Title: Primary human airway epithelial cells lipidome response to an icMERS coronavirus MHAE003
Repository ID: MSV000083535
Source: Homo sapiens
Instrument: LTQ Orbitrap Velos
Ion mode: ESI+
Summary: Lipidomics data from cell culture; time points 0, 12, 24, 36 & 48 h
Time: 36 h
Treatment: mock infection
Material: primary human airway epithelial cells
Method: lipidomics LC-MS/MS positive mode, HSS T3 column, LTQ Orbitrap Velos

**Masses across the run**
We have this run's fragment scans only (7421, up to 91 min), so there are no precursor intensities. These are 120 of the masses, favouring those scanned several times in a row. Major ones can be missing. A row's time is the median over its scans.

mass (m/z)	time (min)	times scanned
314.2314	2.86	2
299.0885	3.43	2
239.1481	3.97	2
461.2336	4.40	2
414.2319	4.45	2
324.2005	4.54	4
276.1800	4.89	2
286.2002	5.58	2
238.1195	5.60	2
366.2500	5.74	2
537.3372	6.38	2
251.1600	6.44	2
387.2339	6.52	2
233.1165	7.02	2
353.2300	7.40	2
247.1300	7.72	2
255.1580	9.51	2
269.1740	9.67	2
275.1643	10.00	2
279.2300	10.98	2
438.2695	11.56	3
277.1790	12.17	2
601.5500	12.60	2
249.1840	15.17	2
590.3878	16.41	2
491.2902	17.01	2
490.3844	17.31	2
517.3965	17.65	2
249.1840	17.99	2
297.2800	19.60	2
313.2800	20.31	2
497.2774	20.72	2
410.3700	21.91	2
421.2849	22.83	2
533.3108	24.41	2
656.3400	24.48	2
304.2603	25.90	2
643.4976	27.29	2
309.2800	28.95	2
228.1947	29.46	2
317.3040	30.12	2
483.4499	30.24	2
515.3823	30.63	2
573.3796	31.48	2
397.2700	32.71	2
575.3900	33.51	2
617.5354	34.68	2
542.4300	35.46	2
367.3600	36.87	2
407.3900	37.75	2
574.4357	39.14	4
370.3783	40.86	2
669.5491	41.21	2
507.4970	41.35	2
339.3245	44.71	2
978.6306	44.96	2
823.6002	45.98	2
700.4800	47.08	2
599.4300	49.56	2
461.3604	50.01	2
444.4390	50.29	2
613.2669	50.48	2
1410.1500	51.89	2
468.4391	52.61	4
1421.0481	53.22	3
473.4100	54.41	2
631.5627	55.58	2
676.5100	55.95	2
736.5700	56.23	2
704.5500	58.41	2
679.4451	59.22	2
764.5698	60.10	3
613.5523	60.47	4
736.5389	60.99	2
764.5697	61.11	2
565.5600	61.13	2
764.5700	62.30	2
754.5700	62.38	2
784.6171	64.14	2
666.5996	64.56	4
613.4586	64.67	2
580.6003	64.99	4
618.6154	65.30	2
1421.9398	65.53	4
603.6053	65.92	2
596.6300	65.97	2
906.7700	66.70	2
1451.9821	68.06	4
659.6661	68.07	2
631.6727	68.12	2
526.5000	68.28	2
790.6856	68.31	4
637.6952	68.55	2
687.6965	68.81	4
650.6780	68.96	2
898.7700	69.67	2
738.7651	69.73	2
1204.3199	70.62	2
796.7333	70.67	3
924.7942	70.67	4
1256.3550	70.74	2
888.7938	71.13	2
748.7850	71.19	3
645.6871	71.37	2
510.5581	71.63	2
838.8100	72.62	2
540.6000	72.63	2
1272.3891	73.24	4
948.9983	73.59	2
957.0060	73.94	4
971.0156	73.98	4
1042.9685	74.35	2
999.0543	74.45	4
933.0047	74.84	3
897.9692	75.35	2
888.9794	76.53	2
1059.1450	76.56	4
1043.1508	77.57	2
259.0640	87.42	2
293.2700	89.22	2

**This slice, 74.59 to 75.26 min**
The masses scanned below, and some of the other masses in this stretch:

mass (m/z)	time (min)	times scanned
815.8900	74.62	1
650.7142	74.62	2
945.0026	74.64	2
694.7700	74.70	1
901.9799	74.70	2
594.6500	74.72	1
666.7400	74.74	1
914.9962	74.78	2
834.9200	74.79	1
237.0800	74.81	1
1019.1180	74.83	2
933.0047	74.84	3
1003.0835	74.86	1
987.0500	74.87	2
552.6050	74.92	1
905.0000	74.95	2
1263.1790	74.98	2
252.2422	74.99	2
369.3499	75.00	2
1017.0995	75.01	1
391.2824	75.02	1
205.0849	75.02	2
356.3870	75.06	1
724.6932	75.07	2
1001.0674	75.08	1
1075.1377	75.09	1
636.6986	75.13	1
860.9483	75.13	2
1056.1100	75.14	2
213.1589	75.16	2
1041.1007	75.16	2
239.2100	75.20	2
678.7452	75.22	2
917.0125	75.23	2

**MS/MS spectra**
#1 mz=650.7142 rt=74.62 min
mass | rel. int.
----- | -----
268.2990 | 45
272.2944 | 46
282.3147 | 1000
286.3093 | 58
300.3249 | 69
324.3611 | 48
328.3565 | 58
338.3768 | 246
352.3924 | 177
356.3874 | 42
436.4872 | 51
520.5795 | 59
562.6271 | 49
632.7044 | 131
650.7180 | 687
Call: C44H92NO+; most likely C44H91NO as [M+H]+. No structure assigned. (p = 0.83).
Assigned peaks: 268.2990 C18H38N+; 272.2944 C17H38NO+; 282.3147 C19H40N+; 286.3093 C18H40NO+; 300.3249 C19H42NO+; 324.3611 C22H46N+; 328.3565 C21H46NO+; 338.3768 C23H48N+; 352.3924 C24H50N+; 356.3874 C23H50NO+; 436.4872 C30H62N+; 520.5795 C36H74N+ (C8H18O lost); 562.6271 C39H80N+ (C5H12O lost); 632.7044 C44H90N+ (H2O lost); 650.7180 C44H92NO+ precursor

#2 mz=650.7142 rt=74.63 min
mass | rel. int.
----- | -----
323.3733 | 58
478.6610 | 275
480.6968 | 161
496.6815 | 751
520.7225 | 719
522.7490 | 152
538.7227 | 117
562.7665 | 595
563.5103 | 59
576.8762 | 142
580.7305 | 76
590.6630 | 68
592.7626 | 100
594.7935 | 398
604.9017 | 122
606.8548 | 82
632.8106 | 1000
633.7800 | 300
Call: Composition C44H92NO+; not identified further. This scan alone may not settle the call.

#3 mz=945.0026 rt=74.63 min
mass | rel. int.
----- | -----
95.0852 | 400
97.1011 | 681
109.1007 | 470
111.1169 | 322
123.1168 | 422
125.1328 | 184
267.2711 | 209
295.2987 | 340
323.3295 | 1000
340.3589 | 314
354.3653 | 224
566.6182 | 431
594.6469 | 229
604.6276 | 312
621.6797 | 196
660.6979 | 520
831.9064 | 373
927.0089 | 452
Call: Low-mass fragments fit 125.1328 C9H17+, 123.1168 C9H15+, 111.1169 C8H15+, 109.1007 C8H13+, 97.1011 C7H13+, 95.0852 C7H11+.

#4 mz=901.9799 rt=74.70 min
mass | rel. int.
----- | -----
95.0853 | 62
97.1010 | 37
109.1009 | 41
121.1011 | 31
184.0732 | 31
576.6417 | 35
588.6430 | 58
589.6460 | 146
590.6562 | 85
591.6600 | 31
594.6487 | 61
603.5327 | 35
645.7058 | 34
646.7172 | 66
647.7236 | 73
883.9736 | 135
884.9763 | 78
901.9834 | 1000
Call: Losses from the precursor: H2O to 883.9736. Low-mass fragments fit 121.1011 C9H13+, 109.1009 C8H13+, 97.1010 C7H13+, 95.0853 C7H11+.

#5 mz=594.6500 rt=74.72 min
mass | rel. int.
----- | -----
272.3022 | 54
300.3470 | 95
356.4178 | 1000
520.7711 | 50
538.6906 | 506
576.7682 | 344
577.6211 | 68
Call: Ion formula probably C40H84NO+. This scan alone may not settle the call.

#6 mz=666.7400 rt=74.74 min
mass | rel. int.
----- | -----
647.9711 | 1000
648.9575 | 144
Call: Reads as inorganic or metal-containing ion. This scan alone may not settle the call. (p = 0.60)

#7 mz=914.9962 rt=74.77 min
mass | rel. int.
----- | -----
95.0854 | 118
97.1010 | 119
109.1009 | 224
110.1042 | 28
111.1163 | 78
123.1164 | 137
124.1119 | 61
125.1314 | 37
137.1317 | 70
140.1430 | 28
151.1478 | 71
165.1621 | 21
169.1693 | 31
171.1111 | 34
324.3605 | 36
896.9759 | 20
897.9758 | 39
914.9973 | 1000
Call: Losses from the precursor: NH3 to 897.9758. Low-mass fragments fit 169.1693 C10H21N2+, 151.1478 C11H19+, 140.1430 C9H18N+, 137.1317 C10H17+, 125.1314 C9H17+, 124.1119 C8H14N+, 123.1164 C9H15+, 111.1163 C8H15+, 109.1009 C8H13+, 97.1010 C7H13+, 95.0854 C7H11+.

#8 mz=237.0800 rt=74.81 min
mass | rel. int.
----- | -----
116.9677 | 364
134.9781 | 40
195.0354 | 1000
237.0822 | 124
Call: Reads as inorganic or metal-containing ion. (p = 0.93)

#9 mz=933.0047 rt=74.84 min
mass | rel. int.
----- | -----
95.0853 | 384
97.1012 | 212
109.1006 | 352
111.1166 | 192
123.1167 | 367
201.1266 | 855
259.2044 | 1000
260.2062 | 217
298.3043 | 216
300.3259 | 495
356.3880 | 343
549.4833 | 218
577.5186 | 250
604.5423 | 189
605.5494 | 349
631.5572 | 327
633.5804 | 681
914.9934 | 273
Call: Ion formula probably C63H130NO2+.

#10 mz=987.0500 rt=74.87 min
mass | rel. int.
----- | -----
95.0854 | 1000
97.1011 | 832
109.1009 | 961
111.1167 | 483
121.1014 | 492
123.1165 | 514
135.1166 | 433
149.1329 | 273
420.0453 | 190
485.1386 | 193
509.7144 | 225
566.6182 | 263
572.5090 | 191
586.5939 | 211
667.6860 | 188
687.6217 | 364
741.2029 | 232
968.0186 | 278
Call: Low-mass fragments fit 149.1329 C11H17+, 135.1166 C10H15+, 123.1165 C9H15+, 121.1014 C9H13+, 111.1167 C8H15+, 109.1009 C8H13+, 97.1011 C7H13+, 95.0854 C7H11+.

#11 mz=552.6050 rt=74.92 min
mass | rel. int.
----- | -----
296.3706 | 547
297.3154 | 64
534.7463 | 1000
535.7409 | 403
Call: Reads as inorganic or metal-containing ion. (p = 0.80)

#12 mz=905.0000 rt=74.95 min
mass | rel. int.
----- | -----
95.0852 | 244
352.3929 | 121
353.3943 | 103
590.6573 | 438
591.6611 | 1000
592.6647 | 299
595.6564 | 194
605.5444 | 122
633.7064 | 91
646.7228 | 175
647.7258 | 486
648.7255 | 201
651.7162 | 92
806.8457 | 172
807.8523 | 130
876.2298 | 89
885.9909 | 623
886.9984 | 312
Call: Low-mass fragments fit 95.0852 C7H11+.

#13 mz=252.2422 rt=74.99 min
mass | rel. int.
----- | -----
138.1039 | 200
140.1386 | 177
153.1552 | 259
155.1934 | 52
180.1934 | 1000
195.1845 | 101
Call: Composition C15H30N3+; not identified further. This scan alone may not settle the call. Some main peaks are unassigned, so the spectrum may be mixed.

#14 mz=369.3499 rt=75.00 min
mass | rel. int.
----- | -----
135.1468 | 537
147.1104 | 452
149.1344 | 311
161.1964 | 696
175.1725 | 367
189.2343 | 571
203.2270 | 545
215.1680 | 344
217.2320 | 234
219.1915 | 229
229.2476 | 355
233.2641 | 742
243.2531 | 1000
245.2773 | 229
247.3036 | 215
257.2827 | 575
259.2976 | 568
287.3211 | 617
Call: Composition C27H45+; not identified further. This scan alone may not settle the call. Some main peaks are unassigned, so the spectrum may be mixed.

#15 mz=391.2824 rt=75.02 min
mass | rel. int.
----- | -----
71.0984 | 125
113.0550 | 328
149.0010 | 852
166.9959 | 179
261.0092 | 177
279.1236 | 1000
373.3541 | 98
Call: Ion formula probably C24H39O4+. This scan alone may not settle the call. Some main peaks are unassigned, so the spectrum may be mixed.

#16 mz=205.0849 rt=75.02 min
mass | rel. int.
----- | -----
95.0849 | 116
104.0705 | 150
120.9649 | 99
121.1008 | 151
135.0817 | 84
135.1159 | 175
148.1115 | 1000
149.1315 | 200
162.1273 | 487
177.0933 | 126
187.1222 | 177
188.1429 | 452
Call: Ion formula probably C12H13O3+. This scan alone may not settle the call.

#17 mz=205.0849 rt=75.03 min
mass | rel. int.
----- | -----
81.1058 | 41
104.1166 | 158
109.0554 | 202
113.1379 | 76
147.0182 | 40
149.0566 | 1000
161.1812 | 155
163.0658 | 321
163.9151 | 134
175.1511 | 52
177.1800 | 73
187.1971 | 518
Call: Ion formula probably C12H13O3+. This scan alone may not settle the call. Some main peaks are unassigned, so the spectrum may be mixed.

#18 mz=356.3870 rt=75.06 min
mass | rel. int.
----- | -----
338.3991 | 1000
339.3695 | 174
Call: Ion formula probably C23H50NO+. This scan alone may not settle the call. Some main peaks are unassigned, so the spectrum may be mixed.

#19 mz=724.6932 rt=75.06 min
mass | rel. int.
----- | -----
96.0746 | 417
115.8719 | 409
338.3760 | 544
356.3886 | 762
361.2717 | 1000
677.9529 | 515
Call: Ion formula probably C49H90NO2+.

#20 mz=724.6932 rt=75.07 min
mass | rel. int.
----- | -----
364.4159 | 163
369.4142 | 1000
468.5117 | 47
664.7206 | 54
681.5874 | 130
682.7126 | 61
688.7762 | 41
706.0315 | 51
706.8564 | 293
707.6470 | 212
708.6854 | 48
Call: Ion formula probably C49H90NO2+. This scan alone may not settle the call.

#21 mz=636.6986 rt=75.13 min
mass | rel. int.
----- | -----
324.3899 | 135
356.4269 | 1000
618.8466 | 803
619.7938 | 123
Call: Ion formula probably C43H90NO+.

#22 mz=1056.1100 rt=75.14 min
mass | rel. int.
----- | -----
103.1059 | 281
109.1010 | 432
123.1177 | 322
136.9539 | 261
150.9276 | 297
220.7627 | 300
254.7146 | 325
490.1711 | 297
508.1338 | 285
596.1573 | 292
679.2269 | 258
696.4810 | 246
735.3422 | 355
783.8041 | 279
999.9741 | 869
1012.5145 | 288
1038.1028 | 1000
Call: Losses from the precursor: H2O to 1038.1028. Low-mass fragments fit 109.1010 C8H13+.

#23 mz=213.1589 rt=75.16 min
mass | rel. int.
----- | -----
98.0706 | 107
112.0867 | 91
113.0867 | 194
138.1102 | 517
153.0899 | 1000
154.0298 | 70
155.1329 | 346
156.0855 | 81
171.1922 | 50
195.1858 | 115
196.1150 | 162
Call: Composition C11H21N2O2+; not identified further. This scan alone may not settle the call. Some main peaks are unassigned, so the spectrum may be mixed.

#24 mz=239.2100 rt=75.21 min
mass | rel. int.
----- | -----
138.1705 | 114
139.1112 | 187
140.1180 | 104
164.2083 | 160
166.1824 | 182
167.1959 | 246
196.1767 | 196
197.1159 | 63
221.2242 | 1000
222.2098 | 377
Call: Composition C14H27N2O+; not identified further. This scan alone may not settle the call. Some main peaks are unassigned, so the spectrum may be mixed.

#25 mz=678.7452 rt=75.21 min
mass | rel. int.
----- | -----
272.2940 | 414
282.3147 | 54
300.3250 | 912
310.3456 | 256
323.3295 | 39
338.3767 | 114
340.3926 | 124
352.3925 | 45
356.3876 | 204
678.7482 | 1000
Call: Tentative formulas, best first: C46H96NO+ 0.69. Assuming C46H96NO+: assigned product ions: 356.3876 C23H50NO+, 352.3925 C24H50N+, 340.3926 C23H50N+, 338.3767 C23H48N+, 323.3295 C22H43O+, 310.3456 C21H44N+, 300.3250 C19H42NO+, 282.3147 C19H40N+, 272.2940 C17H38NO+.

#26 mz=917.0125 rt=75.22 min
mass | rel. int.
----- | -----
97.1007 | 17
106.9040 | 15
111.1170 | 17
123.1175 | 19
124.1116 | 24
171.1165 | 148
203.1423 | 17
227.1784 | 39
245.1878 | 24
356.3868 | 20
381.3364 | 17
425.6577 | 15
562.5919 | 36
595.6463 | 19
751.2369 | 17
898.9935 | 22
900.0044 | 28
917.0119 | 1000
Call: Low-mass fragments fit 171.1165 C13H15+, 124.1116 C8H14N+, 123.1175 C9H15+, 111.1170 C8H15+, 97.1007 C7H13+.

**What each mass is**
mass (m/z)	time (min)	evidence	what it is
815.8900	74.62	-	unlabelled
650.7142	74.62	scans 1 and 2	probably C44H91NO [M+H]+
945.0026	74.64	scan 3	unlabelled
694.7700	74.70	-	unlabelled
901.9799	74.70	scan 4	unlabelled
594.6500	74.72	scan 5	tentatively C40H84NO+
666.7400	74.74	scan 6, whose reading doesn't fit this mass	unlabelled
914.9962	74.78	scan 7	unlabelled
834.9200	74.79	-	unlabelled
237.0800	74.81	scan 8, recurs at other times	probably an inorganic or metal-containing ion (perhaps background, or a peak's tail)
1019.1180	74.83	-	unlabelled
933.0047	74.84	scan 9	tentatively C63H130NO2+
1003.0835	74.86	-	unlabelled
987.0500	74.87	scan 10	unlabelled
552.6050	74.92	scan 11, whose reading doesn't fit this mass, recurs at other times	unlabelled (perhaps background, or a peak's tail)
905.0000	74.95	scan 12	unlabelled
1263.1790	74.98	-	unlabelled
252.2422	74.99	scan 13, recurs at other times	probably C15H30N3+ (the spectrum may be mixed) (perhaps background, or a peak's tail)
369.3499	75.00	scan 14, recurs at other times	probably C27H45+ (the spectrum may be mixed) (perhaps background, or a peak's tail)
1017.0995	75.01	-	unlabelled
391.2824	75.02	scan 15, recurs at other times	tentatively C24H39O4+ (the spectrum may be mixed) (perhaps background, or a peak's tail)
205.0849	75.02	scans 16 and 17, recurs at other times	tentatively C12H13O3+ (perhaps background, or a peak's tail)
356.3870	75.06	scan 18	tentatively C23H50NO+ (the spectrum may be mixed)
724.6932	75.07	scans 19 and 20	tentatively C49H90NO2+
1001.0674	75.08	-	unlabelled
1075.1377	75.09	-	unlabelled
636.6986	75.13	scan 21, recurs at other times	tentatively C43H90NO+ (perhaps background, or a peak's tail)
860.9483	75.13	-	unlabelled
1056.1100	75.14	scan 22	unlabelled
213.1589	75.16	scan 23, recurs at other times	probably C11H21N2O2+ (the spectrum may be mixed) (perhaps background, or a peak's tail)
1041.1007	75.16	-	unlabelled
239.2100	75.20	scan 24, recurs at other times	probably C14H27N2O+ (the spectrum may be mixed) (perhaps background, or a peak's tail)
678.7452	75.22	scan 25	unlabelled
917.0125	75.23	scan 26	unlabelled